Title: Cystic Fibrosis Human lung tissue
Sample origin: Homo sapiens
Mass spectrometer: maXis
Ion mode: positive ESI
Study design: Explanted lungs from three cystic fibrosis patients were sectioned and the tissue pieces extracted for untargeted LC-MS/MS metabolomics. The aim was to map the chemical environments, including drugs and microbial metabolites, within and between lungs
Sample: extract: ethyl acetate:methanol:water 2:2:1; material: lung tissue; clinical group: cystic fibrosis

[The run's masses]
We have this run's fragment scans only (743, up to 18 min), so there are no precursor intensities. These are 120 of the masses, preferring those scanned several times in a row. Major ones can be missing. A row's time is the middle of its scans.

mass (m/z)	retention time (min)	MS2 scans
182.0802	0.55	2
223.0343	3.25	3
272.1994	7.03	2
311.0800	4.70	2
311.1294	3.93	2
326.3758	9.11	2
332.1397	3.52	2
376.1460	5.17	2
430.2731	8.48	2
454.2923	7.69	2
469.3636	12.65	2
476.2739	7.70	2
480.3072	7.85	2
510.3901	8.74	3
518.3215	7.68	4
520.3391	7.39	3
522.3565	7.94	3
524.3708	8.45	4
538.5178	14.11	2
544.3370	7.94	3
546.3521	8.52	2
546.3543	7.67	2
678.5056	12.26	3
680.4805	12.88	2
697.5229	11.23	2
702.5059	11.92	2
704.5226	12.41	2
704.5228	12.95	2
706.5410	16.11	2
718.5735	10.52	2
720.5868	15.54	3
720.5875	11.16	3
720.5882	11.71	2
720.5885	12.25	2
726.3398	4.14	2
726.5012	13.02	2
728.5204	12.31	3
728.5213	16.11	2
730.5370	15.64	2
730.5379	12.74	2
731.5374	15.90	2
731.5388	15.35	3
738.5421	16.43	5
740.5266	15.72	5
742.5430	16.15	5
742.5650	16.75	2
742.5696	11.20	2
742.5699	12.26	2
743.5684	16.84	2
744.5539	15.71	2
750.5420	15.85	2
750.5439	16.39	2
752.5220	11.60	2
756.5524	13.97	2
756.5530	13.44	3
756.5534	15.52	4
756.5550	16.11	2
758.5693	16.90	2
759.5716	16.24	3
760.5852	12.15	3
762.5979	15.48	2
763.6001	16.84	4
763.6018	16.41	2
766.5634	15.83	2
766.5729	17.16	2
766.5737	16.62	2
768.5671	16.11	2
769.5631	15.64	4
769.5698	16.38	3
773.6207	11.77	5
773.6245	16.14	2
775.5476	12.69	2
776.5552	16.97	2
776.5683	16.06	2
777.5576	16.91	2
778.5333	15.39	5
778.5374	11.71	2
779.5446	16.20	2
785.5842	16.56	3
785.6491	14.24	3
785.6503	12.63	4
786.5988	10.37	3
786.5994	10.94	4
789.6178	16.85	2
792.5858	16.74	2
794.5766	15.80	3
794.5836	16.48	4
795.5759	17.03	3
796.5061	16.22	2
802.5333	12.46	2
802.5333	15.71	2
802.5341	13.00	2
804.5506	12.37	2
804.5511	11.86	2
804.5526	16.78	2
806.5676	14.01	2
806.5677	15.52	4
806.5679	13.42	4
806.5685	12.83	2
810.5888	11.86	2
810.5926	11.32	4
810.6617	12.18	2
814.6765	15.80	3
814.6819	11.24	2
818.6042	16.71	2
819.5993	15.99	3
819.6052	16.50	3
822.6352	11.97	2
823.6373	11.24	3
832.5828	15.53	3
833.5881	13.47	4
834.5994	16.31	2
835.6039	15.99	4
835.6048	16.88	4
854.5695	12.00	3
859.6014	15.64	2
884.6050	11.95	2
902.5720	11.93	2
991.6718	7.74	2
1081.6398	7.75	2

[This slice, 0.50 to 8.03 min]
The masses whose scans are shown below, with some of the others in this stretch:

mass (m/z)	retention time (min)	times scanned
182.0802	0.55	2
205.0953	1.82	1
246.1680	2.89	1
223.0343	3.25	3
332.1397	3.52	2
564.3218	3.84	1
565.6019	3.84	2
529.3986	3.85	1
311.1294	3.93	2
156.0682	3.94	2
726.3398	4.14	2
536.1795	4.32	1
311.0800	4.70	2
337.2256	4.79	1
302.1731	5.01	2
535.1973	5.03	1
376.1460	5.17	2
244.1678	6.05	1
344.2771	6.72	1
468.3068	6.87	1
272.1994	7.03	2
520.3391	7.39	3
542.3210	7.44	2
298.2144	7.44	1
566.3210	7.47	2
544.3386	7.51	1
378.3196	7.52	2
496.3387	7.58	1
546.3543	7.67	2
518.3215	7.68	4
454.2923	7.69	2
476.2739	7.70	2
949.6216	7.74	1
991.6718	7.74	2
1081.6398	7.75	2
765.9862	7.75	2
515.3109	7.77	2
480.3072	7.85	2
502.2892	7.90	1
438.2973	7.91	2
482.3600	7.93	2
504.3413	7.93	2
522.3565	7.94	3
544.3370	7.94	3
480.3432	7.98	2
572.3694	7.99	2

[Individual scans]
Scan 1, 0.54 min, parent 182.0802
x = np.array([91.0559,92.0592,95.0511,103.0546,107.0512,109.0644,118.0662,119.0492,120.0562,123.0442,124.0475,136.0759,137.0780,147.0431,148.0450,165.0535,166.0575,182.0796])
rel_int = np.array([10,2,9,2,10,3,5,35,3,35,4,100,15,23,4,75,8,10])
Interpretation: The ion is C9H12NO3+. Confidence 1.00. Likely class: Carboxylic acids and derivatives.
Annotated peaks: 119.0492 = C8H7O+ loss of CH5NO2; 123.0442 = C7H7O2+ loss of C2H5NO; 136.0759 = C8H10NO+ loss of CH2O2; 147.0431 = C9H7O2+ loss of H2O + NH3; 165.0535 = C9H9O3+ loss of NH3; 182.0796 = C9H12NO3+ (precursor)

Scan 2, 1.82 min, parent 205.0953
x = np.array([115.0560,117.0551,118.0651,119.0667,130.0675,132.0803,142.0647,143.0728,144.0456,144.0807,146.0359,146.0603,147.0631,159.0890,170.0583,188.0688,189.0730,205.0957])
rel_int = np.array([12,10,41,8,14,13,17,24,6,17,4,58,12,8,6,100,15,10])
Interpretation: Putatively Tryptophan (C11H12N2O2, [M+H]+): OC(=O)C(N)Cc1c[nH]c2ccccc12. Compound class: Organoheterocyclic compounds / Indoles and derivatives.
Annotated peaks: 118.0651 = C8H8N+ from *c1c[nH]c2ccccc12; 132.0803 = C9H10N+ from *Cc1c[nH]c2ccccc12; 142.0647 = C10H8N+ loss of CH5NO2; 143.0728 = C10H9N+•; 144.0807 = C10H10N+ loss of CH3NO2; 146.0603 = C9H8NO+ loss of C2H5NO; 205.0957 = C11H13N2O2+ (precursor)

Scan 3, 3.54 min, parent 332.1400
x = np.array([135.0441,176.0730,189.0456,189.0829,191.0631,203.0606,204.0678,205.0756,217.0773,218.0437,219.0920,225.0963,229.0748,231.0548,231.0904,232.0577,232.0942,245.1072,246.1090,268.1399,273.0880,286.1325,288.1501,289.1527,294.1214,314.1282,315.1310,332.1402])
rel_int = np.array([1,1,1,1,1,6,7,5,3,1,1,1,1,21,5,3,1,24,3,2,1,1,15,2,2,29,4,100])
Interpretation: Ion C17H19FN3O3+, likely [M+H]+ of C17H18FN3O3; structure open. Confidence 1.00. Likely class: Quinolines and derivatives.
Annotated peaks: 217.0773 = C12H10FN2O+ loss of C5H9NO2; 231.0548 = C12H8FN2O2+ loss of C5H11NO; 231.0904 = C16H11N2+; 288.1501 = C16H19FN3O+ loss of CO2; 294.1214 = C17H16N3O2+; 314.1282 = C17H17FN3O2+ loss of H2O; 332.1402 = C17H19FN3O3+ (precursor)

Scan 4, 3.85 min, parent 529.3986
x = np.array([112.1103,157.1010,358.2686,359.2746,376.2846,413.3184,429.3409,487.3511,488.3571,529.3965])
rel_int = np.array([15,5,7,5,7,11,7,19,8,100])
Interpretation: Rocuronium, C=CC[N+]1(C2CC3C4CCC5CC(O)C(N6CCOCC6)CC5(C)C4CCC3(C)C2OC(C)=O)CCCC1; C32H53N2O4, [M]+. No standard was run. Confidence 0.90. Likely class: Steroids and steroid derivatives.
Candidates for C32H53N2O4 [M]+, with the chance of each: Rocuronium, C=CC[N+]1(C2CC3C4CCC5CC(O)C(N6CCOCC6)CC5(C)C4CCC3(C)C2OC(C)=O)CCCC1 0.90; other 0.10
Annotated peaks: 157.1010 = C12H13+; 376.2846 = C23H38NO3+ loss of C9H15NO; 429.3409 = C31H43N+•; 487.3511 = C29H47N2O4+ loss of C3H6; 529.3965 = C32H53N2O4+ (precursor)

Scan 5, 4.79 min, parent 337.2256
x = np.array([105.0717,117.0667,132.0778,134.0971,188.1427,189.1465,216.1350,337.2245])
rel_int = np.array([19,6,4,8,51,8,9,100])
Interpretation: [M+H]+ of C22H28N2O; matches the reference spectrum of CCC(=O)N(c1ccccc1)C1CCN(CCc2ccccc2)CC1. Compound class: Organoheterocyclic compounds > Piperidines.
Annotated peaks: 134.0971 = C9H12N+; 188.1427 = C13H18N+ from *C1CCN(CCc2ccccc2)CC1; 337.2245 = C22H29N2O+ (precursor)

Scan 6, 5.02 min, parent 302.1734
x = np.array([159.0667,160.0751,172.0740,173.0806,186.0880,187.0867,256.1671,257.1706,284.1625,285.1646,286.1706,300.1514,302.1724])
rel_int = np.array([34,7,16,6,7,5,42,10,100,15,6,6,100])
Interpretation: Neutral losses: H2O to 284.1625, CH2O2 to 256.1671. Formula: undetermined. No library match.

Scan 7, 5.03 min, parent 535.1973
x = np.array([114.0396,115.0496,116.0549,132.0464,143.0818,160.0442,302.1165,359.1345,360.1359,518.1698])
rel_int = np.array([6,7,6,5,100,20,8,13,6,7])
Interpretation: Level 2: piperacillin | C23H27N5O7S | [M+NH4]+ | CCN1CCN(C(=O)NC(C(=O)NC2C(=O)N3C2SC(C)(C)C3C(=O)O)c2ccccc2)C(=O)C1=O. Class: Organic acids and derivatives > Carboxylic acids and derivatives.
Annotated peaks: 115.0496 = C4H7N2O2+; 143.0818 = C6H11N2O2+ from *N1CCN(CC)C(=O)C1=O

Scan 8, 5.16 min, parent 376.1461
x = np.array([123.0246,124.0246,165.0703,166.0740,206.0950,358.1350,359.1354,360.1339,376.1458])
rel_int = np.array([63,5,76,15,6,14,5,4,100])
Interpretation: Neutral formula C21H23ClFNO2 ([M+H]+); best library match Haloperidol, SMILES O=C(CCCN1CCC(O)(c2ccc(Cl)cc2)CC1)c1ccc(F)cc1. (Organic oxygen compounds / Organooxygen compounds).
Annotated peaks: 123.0246 = C7H4FO+ from *C(=O)c1ccc(F)cc1; 358.1350 = C21H22ClFNO+ loss of H2O; 376.1458 = C21H24ClFNO2+ (precursor)

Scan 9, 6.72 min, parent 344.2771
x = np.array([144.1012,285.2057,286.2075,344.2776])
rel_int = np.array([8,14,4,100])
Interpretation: The ion is C19H38NO4+. Confidence 0.92. Likely class: Fatty Acyls.
Annotated peaks: 144.1012 = C7H14NO2+; 285.2057 = C16H29O4+ loss of C3H9N; 344.2776 = C19H38NO4+ (precursor)

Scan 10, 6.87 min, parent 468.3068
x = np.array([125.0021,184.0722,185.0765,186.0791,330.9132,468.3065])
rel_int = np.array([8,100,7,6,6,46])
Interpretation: The ion is C22H47NO7P+. Confidence 1.00. Likely class: Glycerophospholipids.

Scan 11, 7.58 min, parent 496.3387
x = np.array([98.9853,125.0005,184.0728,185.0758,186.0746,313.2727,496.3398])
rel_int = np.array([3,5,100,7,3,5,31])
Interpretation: The ion is C24H51NO7P+. Confidence 0.99. Likely class: Glycerophospholipids.
Annotated peaks: 313.2727 = C19H37O3+ loss of C5H14NO4P; 496.3398 = C24H51NO7P+ (precursor)

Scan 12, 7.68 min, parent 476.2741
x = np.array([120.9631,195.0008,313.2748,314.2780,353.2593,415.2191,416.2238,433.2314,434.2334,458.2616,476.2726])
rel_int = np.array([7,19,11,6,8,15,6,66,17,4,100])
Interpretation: C21H44NO7P, [M+Na]+: LPE 16:0 or an isomer (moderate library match). (lysophosphatidylethanolamine).
Annotated peaks: 313.2748 = C19H37O3+ loss of C2H7NNaO4P; 415.2191 = C19H37NaO6P+ loss of C2H7NO; 433.2314 = C19H39NaO7P+ loss of C2H5N; 458.2616 = C21H42NNaO6P+ loss of H2O; 476.2726 = C21H44NNaO7P+ (precursor)

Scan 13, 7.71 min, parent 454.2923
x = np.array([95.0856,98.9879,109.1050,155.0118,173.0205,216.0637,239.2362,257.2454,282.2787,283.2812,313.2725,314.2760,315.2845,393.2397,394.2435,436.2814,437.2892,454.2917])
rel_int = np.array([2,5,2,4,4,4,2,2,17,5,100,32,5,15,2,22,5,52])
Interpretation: Appears at about the same time as scan 12, and the two masses fit one molecule, C21H44NO7P, as [M+Na]+ there and [M+H]+ here. lysophosphatidylethanolamine; LPE 16:0; C21H44NO7P; [M+H]+.
Annotated peaks: 216.0637 = C5H15NO6P+; 282.2787 = C18H36NO+ loss of C3H9O6P; 313.2725 = C19H37O3+ loss of C2H8NO4P; 393.2397 = C19H38O6P+ loss of C2H7NO; 436.2814 = C21H43NO6P+ loss of H2O; 454.2917 = C21H45NO7P+ (precursor)

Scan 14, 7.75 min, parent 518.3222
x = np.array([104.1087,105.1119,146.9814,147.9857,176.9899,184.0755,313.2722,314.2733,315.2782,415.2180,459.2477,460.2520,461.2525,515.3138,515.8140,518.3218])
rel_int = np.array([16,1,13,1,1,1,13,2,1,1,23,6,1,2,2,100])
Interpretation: Lipid LPC 16:0 (C24H50NO7P, [M+Na]+); chains and positions are not fixed. Confidence 0.96.
Annotated peaks: 313.2722 = C19H37O3+; 459.2477 = C21H41NaO7P+ loss of C3H9N; 518.3218 = C24H50NNaO7P+ (precursor)

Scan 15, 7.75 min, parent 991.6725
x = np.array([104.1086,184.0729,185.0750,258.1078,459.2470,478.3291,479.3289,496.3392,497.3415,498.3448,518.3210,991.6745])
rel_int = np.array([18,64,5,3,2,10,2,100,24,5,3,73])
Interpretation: Elutes with scan 14, and together they fit one molecule, C24H50NO7P, as [M+Na]+ there and [2M+H]+ here. The ion is then C48H101N2O14P2+.

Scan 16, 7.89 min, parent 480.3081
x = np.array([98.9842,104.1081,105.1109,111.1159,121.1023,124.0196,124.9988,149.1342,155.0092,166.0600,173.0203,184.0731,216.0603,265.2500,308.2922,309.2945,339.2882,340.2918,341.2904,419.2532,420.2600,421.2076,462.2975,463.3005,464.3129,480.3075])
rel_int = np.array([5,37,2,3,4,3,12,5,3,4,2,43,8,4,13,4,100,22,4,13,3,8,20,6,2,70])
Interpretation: The ion is C23H47NO7P+. Confidence 1.00. Likely class: Glycerophospholipids.
Annotated peaks: 98.9842 = H4O4P+; 339.2882 = C21H39O3+ loss of C2H8NO4P; 419.2532 = C21H40O6P+ loss of C2H7NO; 462.2975 = C23H45NO6P+ loss of H2O; 480.3075 = C23H47NO7P+ (precursor)

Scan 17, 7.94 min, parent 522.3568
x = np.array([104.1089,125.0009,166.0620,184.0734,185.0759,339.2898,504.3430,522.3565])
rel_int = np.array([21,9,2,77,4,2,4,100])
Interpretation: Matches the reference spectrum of LPC 18:1: C26H52NO7P, ion [M+H]+. (lysophosphatidylcholine).
Annotated peaks: 166.0620 = C5H13NO3P+; 339.2898 = C21H39O3+ loss of C5H14NO4P; 504.3430 = C26H51NO6P+ loss of H2O; 522.3565 = C26H53NO7P+ (precursor)

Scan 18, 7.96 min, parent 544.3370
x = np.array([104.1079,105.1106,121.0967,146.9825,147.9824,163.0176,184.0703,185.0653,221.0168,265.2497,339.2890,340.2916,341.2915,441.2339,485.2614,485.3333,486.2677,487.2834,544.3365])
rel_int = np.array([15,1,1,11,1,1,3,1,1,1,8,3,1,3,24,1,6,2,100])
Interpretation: Comes out with scan 17, and the two masses fit one molecule, C26H52NO7P, as [M+H]+ there and [M+Na]+ here. So this ion is probably C26H52NNaO7P+.
Annotated peaks: 104.1079 = C5H14NO+; 221.0168 = C5H11NaO6P+; 265.2497 = C16H34NaO+; 339.2890 = C21H39O3+; 485.2614 = C23H43NaO7P+ loss of C3H9N; 544.3365 = C26H52NNaO7P+ (precursor)

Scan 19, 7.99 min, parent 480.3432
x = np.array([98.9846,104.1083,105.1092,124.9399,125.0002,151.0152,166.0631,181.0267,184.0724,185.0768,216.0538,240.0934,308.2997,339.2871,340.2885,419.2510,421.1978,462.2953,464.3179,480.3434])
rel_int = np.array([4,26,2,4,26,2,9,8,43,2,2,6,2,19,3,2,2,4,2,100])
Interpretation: Ion C24H51NO6P+, likely [M+H]+ of C24H50NO6P; structure open. Confidence 0.95. Likely class: Glycerophospholipids.
Annotated peaks: 98.9846 = H4O4P+; 151.0152 = C4H8O4P+; 166.0631 = C5H13NO3P+; 181.0267 = C5H10O5P+; 339.2871 = C21H39O3+; 480.3434 = C24H51NO6P+ (precursor)

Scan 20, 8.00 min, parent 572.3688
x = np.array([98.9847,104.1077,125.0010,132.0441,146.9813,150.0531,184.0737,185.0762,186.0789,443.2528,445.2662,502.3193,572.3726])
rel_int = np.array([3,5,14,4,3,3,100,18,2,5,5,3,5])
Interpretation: Tentatively the lipid LPC 22:4 (C30H54NO7P, [M+H]+). Confidence 0.50.
Annotated peaks: 104.1077 = C5H14NO+; 443.2528 = C23H40O6P+ loss of C7H15NO; 572.3726 = C30H55NO7P+ (precursor)

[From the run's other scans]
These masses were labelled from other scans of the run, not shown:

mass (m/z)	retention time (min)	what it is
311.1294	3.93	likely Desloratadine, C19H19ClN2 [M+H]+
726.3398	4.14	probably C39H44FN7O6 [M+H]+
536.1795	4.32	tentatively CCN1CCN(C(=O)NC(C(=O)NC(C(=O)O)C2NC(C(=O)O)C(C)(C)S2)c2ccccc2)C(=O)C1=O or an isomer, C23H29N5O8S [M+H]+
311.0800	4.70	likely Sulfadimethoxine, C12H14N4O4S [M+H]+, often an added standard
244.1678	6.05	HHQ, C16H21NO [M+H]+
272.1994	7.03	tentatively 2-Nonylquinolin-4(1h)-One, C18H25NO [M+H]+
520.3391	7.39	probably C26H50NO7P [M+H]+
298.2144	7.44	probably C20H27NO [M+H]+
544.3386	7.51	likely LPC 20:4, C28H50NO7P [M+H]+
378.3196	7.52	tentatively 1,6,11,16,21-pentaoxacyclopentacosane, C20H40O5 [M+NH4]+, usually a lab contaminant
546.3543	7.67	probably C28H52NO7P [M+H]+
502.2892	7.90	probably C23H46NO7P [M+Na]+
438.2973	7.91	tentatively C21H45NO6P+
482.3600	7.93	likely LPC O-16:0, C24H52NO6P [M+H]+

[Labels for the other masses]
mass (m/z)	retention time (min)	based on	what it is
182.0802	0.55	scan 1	C9H12NO3+
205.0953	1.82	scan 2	putatively Tryptophan, C11H12N2O2 [M+H]+
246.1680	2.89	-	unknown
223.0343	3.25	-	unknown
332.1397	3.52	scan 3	probably C17H18FN3O3 [M+H]+
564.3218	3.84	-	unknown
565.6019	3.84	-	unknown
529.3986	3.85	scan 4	Rocuronium, C32H53N2O4 [M]+
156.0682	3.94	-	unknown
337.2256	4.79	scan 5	putatively CCC(=O)N(c1ccccc1)C1CCN(CCc2ccccc2)CC1, C22H28N2O [M+H]+
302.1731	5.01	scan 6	unknown
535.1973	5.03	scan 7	putatively piperacillin, C23H27N5O7S [M+NH4]+
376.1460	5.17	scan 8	putatively Haloperidol, C21H23ClFNO2 [M+H]+
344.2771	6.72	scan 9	C19H38NO4+
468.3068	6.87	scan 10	C22H47NO7P+
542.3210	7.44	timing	probably [M+Na]+ of the molecule that gives 520.3391 (C26H50NO7P)
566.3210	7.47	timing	probably [M+Na]+ of the molecule that gives 544.3386 (likely LPC 20:4)
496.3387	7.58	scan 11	C24H51NO7P+
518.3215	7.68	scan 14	LPC 16:0, C24H50NO7P [M+Na]+
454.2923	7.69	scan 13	LPE 16:0, C21H44NO7P [M+H]+
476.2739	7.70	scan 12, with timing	probably [M+Na]+ of the molecule that gives 454.2923 (LPE 16:0)
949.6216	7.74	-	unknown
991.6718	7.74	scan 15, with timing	probably [2M+H]+ of the molecule that gives 518.3215 (LPC 16:0)
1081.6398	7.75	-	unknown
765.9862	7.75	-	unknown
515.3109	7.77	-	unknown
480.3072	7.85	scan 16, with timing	probably [M+H]+ of the molecule that gives 502.2892 (C23H46NO7P)
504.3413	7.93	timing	probably [M+Na]+ of the molecule that gives 482.3600 (likely LPC O-16:0)
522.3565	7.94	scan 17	putatively LPC 18:1, C26H52NO7P [M+H]+
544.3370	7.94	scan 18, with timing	probably [M+Na]+ of the molecule that gives 522.3565 (putatively LPC 18:1)
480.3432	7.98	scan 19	probably C24H50NO6P [M+H]+
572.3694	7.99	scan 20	tentatively LPC 22:4, C30H54NO7P [M+H]+

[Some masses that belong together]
- At 7.39 min, 2 masses probably come from one molecule, C26H50NO7P: 520.3391 [M+H]+ and 542.3210 [M+Na]+.
- At 7.51 min, 2 masses probably come from one molecule, likely LPC 20:4 (C28H50NO7P): 544.3386 [M+H]+ and 566.3210 [M+Na]+.
- At 7.68 min, 2 masses probably come from one molecule, LPC 16:0 (C24H50NO7P): 518.3215 [M+Na]+ and 991.6718 [2M+H]+.
- At 7.69 min, 2 masses probably come from one molecule, LPE 16:0 (C21H44NO7P): 454.2923 [M+H]+ and 476.2739 [M+Na]+.
- At 7.90 min, 2 masses probably come from one molecule, C23H46NO7P: 502.2892 [M+Na]+ and 480.3072 [M+H]+.
- At 7.93 min, 2 masses probably come from one molecule, likely LPC O-16:0 (C24H52NO6P): 482.3600 [M+H]+ and 504.3413 [M+Na]+.
- At 7.94 min, 2 masses probably come from one molecule, putatively LPC 18:1 (C26H52NO7P): 522.3565 [M+H]+ and 544.3370 [M+Na]+.